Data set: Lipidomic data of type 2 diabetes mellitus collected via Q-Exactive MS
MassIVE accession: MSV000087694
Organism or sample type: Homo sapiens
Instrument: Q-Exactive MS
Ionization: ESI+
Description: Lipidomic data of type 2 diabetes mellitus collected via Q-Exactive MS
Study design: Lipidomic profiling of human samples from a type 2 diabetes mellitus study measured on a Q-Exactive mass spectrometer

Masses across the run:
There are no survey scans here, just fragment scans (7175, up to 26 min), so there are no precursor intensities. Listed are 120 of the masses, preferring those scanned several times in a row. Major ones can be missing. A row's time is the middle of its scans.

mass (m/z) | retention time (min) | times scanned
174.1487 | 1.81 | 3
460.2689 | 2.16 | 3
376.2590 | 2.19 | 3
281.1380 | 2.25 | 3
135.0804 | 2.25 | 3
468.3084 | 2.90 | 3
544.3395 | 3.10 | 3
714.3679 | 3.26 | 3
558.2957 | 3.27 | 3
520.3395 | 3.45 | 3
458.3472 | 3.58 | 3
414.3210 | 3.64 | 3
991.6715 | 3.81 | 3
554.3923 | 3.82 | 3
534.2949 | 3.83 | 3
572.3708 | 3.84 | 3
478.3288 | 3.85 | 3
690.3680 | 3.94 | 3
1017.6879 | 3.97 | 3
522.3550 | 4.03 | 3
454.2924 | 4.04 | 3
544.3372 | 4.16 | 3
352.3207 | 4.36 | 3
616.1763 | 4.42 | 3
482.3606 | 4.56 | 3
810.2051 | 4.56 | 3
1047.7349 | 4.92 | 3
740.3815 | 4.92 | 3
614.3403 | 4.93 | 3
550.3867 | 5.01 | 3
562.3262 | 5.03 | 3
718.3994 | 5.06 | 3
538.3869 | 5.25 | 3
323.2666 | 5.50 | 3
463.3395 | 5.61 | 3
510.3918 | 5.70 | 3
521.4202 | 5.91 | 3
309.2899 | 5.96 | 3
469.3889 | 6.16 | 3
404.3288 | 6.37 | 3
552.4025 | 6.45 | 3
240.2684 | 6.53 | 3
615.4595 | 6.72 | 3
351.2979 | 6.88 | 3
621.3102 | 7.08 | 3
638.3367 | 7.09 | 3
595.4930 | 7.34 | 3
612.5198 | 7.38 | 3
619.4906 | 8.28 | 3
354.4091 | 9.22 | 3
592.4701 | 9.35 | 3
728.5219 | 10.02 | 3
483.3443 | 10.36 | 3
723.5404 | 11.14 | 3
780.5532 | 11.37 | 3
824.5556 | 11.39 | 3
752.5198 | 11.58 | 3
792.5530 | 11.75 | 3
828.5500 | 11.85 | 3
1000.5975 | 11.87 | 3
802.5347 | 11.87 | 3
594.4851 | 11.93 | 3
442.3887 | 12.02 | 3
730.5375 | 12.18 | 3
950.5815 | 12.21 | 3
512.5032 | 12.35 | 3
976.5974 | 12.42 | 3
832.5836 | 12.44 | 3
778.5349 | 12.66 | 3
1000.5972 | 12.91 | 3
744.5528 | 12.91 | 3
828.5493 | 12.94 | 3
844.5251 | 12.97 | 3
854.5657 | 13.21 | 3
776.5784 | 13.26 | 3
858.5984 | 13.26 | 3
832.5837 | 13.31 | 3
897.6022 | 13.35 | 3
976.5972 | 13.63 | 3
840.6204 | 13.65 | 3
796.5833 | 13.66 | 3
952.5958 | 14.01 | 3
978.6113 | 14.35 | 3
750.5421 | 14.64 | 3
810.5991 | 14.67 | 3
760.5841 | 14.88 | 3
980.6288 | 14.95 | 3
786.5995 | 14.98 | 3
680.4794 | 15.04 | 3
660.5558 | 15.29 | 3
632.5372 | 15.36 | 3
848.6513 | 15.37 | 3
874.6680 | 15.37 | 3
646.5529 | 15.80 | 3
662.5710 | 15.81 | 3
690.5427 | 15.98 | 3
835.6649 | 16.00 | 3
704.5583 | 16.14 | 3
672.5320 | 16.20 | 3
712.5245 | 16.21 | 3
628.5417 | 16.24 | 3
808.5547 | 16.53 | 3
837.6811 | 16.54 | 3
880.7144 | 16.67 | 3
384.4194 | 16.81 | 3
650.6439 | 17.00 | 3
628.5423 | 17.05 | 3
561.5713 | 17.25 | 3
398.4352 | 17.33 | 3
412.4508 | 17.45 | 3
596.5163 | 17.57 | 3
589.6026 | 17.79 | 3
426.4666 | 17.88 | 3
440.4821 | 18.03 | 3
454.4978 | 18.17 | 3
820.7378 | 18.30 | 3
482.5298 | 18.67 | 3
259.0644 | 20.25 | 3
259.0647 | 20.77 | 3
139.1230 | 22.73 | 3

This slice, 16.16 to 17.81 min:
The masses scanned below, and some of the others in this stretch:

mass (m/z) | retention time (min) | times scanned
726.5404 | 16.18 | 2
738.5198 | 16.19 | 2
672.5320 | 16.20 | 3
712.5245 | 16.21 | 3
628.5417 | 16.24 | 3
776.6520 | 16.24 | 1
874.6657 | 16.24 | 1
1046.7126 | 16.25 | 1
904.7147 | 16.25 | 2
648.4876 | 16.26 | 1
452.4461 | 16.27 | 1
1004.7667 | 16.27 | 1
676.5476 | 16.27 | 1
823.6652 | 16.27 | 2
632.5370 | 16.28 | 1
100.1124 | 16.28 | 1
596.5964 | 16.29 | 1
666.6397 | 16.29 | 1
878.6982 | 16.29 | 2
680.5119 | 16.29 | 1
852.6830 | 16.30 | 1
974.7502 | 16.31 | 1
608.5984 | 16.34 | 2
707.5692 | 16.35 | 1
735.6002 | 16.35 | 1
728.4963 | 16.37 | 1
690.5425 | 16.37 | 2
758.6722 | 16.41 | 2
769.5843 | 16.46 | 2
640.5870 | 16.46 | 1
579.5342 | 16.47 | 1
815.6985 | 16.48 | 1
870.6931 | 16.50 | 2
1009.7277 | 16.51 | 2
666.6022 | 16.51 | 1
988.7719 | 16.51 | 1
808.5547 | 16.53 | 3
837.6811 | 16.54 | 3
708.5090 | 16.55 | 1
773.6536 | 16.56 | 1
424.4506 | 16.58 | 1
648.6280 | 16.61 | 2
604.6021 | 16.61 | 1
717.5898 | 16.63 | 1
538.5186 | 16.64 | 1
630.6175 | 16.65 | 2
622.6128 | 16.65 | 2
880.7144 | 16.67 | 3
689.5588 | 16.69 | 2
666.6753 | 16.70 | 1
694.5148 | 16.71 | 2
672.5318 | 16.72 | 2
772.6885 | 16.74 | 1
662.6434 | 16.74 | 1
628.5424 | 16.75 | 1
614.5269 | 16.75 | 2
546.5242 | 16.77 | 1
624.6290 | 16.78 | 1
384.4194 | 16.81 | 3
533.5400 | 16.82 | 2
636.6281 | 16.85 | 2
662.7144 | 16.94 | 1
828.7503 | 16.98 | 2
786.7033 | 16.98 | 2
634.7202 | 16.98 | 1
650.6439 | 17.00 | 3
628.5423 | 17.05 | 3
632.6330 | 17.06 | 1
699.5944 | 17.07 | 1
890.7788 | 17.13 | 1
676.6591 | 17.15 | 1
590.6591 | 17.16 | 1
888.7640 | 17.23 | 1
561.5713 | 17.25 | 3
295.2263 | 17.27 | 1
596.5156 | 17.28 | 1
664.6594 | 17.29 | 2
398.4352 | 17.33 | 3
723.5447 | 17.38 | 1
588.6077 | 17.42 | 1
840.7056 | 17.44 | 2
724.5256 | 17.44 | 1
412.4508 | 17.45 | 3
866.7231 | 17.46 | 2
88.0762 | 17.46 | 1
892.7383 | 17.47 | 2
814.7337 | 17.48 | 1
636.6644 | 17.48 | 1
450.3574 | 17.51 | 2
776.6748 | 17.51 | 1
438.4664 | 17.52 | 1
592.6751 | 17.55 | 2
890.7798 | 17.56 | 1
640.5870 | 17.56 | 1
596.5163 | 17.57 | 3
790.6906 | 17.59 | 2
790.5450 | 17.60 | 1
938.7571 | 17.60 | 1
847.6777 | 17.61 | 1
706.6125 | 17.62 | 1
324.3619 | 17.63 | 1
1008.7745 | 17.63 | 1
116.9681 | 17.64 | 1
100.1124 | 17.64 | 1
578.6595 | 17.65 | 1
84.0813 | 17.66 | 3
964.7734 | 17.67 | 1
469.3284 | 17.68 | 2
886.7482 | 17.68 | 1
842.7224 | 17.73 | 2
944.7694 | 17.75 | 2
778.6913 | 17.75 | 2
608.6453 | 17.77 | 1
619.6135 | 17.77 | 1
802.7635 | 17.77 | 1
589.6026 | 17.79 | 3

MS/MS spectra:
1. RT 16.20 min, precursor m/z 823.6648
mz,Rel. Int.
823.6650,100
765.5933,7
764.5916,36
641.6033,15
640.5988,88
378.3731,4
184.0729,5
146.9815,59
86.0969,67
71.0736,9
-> Composition C46H93N2NaO6P+; not identified further.

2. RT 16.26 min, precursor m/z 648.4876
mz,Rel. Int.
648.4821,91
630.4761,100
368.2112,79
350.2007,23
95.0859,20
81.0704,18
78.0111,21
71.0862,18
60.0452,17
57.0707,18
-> Small ions: 95.0859 C7H11+, 81.0704 C6H9+, 71.0862 C5H11+.

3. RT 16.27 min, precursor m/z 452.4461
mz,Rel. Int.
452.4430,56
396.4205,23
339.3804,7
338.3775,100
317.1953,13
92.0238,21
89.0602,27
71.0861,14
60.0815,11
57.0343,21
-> Small ions: 89.0602 C4H9O2+, 71.0861 C5H11+. Possible markers: 89.0602 (polyethylene glycol unit).

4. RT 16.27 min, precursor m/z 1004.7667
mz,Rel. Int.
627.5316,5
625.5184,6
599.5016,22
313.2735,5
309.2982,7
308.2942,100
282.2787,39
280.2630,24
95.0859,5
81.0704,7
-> Best ion formula, uncertain: C59H107NO9P+.

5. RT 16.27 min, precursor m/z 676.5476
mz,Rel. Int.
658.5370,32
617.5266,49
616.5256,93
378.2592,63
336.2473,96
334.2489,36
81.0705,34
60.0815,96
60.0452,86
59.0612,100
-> Composition C39H75NNaO6+; not identified further. This ion alone may not settle the call.

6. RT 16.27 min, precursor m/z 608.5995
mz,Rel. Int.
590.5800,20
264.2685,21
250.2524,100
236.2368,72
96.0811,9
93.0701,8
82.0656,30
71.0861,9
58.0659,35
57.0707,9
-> Composition C39H78NO3+; not identified further.

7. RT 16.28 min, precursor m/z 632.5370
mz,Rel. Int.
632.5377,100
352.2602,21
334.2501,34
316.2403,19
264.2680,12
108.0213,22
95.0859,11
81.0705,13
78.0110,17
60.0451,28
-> Small ions: 95.0859 C7H11+, 81.0705 C6H9+.

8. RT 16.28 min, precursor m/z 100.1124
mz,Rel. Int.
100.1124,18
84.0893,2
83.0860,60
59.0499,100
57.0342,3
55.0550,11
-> Losses from the precursor: NH3 to 83.0860, C2H7N to 55.0550. Composition C6H14N+; not identified further. Much of the strong signal is not assigned to this ion.

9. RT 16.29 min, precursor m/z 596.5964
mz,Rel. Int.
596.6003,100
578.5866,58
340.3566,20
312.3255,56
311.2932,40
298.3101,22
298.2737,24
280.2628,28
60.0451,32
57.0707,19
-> Losses from the precursor: H2O to 578.5866. Lipid Cer 38:0;O2 (C38H77NO3, [M+H]+); chains and positions are not fixed.

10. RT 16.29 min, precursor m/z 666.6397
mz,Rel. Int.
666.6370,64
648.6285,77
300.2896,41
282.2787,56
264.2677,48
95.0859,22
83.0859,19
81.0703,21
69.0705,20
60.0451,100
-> Small ions: 95.0859 C7H11+, 83.0859 C6H11+, 81.0703 C6H9+, 69.0705 C5H9+.

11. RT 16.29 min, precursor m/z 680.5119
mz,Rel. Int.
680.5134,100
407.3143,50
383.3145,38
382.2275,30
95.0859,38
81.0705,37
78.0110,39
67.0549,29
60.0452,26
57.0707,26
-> Small ions: 95.0859 C7H11+, 81.0705 C6H9+, 67.0549 C5H7+.

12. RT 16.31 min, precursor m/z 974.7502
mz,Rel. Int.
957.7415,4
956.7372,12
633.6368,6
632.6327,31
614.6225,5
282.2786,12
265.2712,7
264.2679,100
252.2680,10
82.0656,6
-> Composition C54H104NO13+; not identified further.

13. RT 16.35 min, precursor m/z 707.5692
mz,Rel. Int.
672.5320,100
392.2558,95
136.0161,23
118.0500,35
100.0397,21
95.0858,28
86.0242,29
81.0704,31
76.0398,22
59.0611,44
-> Small ions: 118.0500 C4H8NO3+, 95.0858 C7H11+, 86.0242 C3H4NO2+, 81.0704 C6H9+, 76.0398 C2H6NO2+.

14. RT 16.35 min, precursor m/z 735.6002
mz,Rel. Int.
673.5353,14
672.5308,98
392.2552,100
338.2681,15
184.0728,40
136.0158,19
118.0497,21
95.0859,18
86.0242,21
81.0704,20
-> Small ions: 118.0497 C4H8NO3+, 95.0859 C7H11+, 86.0242 C3H4NO2+, 81.0704 C6H9+.

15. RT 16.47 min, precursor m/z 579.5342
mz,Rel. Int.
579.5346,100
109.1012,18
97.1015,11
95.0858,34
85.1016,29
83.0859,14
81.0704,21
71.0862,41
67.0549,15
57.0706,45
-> Likely formula C37H72O5 ([M+H-H2O]+, ion C37H71O4+). Estimated probability 0.85. Class: Glycerolipids.

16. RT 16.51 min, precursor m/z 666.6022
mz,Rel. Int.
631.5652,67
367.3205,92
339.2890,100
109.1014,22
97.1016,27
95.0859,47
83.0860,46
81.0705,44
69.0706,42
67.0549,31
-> Composition C41H80NO5+; not identified further. Estimated probability 1.00. Class: Glycerolipids.

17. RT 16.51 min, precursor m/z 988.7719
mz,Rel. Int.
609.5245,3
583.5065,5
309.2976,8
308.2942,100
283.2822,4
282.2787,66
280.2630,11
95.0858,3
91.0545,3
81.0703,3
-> Best ion formula, uncertain: C59H107NO8P+. This ion alone may not settle the call.

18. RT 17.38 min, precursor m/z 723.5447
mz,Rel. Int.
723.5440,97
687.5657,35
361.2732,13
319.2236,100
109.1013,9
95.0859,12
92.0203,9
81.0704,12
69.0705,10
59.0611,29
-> Small ions: 109.1013 C8H13+, 95.0859 C7H11+, 81.0704 C6H9+, 69.0705 C5H9+.

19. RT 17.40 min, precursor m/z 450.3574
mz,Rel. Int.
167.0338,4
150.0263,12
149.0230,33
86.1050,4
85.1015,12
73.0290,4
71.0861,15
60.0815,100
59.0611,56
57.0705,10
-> Best ion formula, uncertain: C27H48NO4+. This ion alone may not settle the call. Estimated probability 0.85.

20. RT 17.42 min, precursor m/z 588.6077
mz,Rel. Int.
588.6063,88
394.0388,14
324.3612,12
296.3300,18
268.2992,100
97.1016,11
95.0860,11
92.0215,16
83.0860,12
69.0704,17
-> Composition C40H78NO+; not identified further.

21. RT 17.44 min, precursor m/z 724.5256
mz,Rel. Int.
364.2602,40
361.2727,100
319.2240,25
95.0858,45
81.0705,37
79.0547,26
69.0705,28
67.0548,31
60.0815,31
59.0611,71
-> Small ions: 95.0858 C7H11+, 81.0705 C6H9+, 79.0547 C6H7+, 69.0705 C5H9+, 67.0548 C5H7+.

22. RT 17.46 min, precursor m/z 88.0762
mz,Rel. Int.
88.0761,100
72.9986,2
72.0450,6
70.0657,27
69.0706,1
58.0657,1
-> Losses from the precursor: H2O to 70.0657. Composition C4H10NO+; not identified further. Estimated probability 0.92.
Candidates, with the chance of each: 0.28 Diethanolamine, OCCNCCO as [M+H-H2O]+ | 0.05 1,2-dimethylaziridin-2-ol, CN1CC1(C)O as [M+H]+ | 0.04 2-(1-Aziridinyl)ethanol, OCCN1CC1 as [M+H]+ | 0.63 something else

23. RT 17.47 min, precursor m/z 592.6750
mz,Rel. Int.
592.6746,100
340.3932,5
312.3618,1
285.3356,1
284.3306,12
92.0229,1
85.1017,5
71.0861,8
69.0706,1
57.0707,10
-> Composition C41H86N+; not identified further. Estimated probability 0.97.

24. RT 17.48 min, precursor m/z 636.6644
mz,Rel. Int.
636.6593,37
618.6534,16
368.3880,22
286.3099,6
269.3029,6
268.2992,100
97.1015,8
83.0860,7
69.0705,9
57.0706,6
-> Composition C42H86NO2+; not identified further.

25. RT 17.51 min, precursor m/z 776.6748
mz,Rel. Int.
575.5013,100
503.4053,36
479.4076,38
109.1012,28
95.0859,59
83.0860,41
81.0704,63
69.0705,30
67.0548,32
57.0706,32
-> Best ion formula, uncertain: C48H90NO6+. Estimated probability 0.87.

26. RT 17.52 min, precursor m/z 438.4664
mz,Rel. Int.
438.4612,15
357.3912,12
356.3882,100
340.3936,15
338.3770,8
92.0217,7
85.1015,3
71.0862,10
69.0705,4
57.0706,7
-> Best ion formula, uncertain: C29H60NO+.

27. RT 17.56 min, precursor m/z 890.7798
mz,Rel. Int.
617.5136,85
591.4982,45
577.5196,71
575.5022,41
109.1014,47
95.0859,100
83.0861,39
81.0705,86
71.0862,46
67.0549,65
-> Best ion formula, uncertain: C55H104NO7+.

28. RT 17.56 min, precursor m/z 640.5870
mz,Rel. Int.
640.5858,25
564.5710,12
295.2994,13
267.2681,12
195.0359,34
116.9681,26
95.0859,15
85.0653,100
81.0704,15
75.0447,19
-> Best ion formula, uncertain: C39H78NO5+. Estimated probability 0.59.

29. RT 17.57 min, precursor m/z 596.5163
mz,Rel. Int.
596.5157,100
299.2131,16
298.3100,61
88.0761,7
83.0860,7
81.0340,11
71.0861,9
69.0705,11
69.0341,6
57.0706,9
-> Small ions: 88.0761 C4H10NO+, 83.0860 C6H11+, 81.0340 C5H5O+, 71.0861 C5H11+, 69.0705 C5H9+.

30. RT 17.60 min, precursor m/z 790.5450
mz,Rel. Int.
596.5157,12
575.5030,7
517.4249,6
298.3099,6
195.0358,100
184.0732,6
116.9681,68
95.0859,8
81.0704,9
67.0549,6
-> Small ions: 95.0859 C7H11+, 81.0704 C6H9+, 67.0549 C5H7+.

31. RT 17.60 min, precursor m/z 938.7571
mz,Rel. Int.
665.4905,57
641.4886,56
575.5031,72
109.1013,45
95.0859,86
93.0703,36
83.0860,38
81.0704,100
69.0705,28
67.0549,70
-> Small ions: 109.1013 C8H13+, 95.0859 C7H11+, 83.0860 C6H11+, 81.0704 C6H9+, 67.0549 C5H7+. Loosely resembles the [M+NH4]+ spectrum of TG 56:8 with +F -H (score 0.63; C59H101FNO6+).

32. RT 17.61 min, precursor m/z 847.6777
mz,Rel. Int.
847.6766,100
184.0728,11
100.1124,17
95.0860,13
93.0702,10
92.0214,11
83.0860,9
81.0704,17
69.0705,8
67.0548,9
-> Small ions: 100.1124 C6H14N+, 95.0860 C7H11+, 93.0702 C7H9+, 81.0704 C6H9+, 67.0548 C5H7+.

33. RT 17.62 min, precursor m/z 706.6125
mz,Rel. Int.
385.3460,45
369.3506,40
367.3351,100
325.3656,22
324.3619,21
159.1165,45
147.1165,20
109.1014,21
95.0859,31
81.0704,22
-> Composition C47H80NO3+; not identified further. Estimated probability 0.96. Class: Steroids and steroid derivatives.

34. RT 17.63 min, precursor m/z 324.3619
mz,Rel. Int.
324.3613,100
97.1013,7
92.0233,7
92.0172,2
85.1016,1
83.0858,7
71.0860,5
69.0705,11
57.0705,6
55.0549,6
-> Small ions: 97.1013 C7H13+, 83.0858 C6H11+, 69.0705 C5H9+, 57.0705 C4H9+, 55.0549 C4H7+.

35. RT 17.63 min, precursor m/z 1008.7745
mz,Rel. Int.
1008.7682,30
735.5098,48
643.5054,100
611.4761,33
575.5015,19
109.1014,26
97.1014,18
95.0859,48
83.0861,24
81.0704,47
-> Small ions: 109.1014 C8H13+, 97.1014 C7H13+, 95.0859 C7H11+, 83.0861 C6H11+, 81.0704 C6H9+.

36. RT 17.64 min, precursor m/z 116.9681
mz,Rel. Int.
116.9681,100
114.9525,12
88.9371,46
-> Reads as inorganic or metal-containing ion. Estimated probability 0.80.

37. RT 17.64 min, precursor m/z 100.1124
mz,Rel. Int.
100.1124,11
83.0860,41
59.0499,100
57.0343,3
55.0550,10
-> Losses from the precursor: NH3 to 83.0860. Composition C6H14N+; not identified further. Much of the strong signal is not assigned to this ion.

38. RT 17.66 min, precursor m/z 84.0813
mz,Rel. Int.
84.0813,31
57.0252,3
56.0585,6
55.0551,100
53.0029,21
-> Best ion formula, uncertain: C5H10N+. Estimated probability 0.85.

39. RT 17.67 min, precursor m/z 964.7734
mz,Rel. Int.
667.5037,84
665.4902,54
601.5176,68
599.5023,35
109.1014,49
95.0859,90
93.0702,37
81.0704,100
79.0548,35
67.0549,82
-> Small ions: 109.1014 C8H13+, 95.0859 C7H11+, 93.0702 C7H9+, 81.0704 C6H9+, 67.0549 C5H7+.

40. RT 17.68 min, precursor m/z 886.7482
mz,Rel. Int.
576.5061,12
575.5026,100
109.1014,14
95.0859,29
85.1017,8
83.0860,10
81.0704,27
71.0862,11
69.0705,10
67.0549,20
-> Composition C55H100NO7+; not identified further.

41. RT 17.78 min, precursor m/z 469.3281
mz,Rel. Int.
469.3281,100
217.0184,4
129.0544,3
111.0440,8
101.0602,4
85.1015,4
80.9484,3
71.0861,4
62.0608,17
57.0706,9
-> Small ions: 111.0440 C6H7O2+, 101.0602 C5H9O2+, 85.1015 C6H13+, 71.0861 C5H11+, 57.0706 C4H9+.

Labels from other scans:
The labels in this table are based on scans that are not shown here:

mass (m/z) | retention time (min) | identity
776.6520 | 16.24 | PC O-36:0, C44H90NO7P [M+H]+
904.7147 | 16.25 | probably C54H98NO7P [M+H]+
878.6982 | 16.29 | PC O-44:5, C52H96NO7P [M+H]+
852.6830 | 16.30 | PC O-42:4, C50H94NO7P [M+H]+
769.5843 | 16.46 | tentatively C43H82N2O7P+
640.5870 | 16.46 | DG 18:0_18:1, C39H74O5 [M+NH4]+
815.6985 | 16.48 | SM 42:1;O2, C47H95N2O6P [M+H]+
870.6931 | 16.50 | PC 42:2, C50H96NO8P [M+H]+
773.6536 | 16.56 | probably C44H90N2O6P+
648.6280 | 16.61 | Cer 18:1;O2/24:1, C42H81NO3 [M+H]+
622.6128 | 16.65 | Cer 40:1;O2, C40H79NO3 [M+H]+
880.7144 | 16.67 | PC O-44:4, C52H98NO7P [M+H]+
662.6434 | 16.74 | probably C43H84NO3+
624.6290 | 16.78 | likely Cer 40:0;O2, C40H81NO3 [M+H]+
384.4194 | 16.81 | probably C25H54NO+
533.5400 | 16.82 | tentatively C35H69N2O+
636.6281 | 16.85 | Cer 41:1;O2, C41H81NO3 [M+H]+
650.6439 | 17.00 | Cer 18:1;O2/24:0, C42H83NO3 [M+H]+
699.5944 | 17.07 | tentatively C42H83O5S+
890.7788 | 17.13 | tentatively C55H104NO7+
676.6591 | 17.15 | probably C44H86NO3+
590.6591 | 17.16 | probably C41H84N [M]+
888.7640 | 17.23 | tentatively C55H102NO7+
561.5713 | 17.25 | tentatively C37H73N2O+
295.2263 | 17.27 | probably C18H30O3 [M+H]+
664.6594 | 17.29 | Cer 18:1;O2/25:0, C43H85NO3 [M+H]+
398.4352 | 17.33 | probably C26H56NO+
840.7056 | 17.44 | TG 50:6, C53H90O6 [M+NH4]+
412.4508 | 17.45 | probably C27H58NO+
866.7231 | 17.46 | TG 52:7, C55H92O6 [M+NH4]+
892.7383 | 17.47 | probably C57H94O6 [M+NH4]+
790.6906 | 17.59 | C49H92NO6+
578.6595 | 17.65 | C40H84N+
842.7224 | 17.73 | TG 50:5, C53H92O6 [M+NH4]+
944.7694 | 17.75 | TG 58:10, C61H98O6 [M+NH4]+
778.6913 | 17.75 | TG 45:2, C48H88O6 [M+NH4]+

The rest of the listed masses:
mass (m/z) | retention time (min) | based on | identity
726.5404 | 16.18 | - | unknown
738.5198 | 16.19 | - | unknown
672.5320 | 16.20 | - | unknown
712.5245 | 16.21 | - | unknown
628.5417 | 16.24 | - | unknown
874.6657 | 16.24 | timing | probably [M+Na]+ of the molecule that gives 852.6830 (PC O-42:4)
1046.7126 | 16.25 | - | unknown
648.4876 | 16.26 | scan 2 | unknown
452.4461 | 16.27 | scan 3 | unknown
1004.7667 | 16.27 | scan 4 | tentatively C59H107NO9P+
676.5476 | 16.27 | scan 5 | probably C39H75NNaO6+
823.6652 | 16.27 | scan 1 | probably C46H93N2NaO6P+
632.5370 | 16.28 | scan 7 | unknown
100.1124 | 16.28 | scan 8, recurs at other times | probably C6H14N+ (the spectrum may be mixed) (perhaps background, or a peak's tail)
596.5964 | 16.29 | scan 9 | likely Cer 38:0;O2, C38H77NO3 [M+H]+
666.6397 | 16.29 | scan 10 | unknown
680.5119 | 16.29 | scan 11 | unknown
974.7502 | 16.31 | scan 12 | probably C54H104NO13+
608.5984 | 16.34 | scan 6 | probably C39H78NO3+
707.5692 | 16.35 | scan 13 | unknown
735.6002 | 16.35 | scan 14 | unknown
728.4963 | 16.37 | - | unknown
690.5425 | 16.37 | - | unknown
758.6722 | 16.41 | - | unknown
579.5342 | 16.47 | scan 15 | probably C37H72O5 [M+H-H2O]+
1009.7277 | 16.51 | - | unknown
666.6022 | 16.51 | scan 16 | C41H80NO5+
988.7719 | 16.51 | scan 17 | tentatively C59H107NO8P+
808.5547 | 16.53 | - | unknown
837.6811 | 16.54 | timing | probably [M+Na]+ of the molecule that gives 815.6985 (SM 42:1;O2)
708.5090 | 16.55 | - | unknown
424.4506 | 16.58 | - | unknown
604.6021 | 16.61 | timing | probably [M+H-H2O]+ of the molecule that gives 622.6128 (Cer 40:1;O2)
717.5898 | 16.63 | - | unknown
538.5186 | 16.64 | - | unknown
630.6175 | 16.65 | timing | probably [M+H-H2O]+ of the molecule that gives 648.6280 (Cer 18:1;O2/24:1)
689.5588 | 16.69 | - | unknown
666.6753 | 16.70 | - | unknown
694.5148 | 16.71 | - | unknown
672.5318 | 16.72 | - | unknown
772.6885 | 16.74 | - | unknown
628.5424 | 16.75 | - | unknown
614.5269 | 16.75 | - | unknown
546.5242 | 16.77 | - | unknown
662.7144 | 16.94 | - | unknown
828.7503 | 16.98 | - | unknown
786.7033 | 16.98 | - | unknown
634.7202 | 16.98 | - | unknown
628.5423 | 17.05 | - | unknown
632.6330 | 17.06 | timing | probably [M+H-H2O]+ of the molecule that gives 650.6439 (Cer 18:1;O2/24:0)
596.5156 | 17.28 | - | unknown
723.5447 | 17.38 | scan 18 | unknown
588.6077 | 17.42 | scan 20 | probably C40H78NO+
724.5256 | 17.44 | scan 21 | unknown
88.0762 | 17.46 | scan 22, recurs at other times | C4H10NO+ (perhaps background, or a peak's tail)
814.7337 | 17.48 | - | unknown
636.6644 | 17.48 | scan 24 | probably C42H86NO2+
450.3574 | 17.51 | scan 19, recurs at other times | tentatively C27H48NO4+ (perhaps background, or a peak's tail)
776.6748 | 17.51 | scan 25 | tentatively C48H90NO6+
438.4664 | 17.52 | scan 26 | tentatively C29H60NO+
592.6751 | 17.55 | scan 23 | C41H86N+
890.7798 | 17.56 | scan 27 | tentatively C55H104NO7+
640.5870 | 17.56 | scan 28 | tentatively C39H78NO5+
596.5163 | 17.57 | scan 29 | unknown
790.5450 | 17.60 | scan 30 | unknown
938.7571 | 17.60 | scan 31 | unknown
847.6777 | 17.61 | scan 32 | unknown
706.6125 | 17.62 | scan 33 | C47H80NO3+
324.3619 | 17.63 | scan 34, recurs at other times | unknown (perhaps background, or a peak's tail)
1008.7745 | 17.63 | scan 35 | unknown
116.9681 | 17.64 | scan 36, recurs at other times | probably an inorganic or metal-containing ion (perhaps background, or a peak's tail)
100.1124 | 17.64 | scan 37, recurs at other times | probably C6H14N+ (the spectrum may be mixed) (perhaps background, or a peak's tail)
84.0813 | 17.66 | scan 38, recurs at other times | tentatively C5H10N+ (perhaps background, or a peak's tail)
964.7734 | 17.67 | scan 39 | unknown
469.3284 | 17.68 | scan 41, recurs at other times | unknown (perhaps background, or a peak's tail)
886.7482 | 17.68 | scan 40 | probably C55H100NO7+
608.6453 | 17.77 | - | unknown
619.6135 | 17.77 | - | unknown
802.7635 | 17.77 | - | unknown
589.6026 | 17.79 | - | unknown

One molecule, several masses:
- At 16.30 min, 2 masses probably come from one molecule, PC O-42:4 (C50H94NO7P): 852.6830 [M+H]+ and 874.6657 [M+Na]+.
- At 16.48 min, 2 masses probably come from one molecule, SM 42:1;O2 (C47H95N2O6P): 815.6985 [M+H]+ and 837.6811 [M+Na]+.
- At 16.61 min, 2 masses probably come from one molecule, Cer 18:1;O2/24:1 (C42H81NO3): 648.6280 [M+H]+ and 630.6175 [M+H-H2O]+.
- At 16.65 min, 2 masses probably come from one molecule, Cer 40:1;O2 (C40H79NO3): 622.6128 [M+H]+ and 604.6021 [M+H-H2O]+.
- At 17.00 min, 2 masses probably come from one molecule, Cer 18:1;O2/24:0 (C42H83NO3): 650.6439 [M+H]+ and 632.6330 [M+H-H2O]+.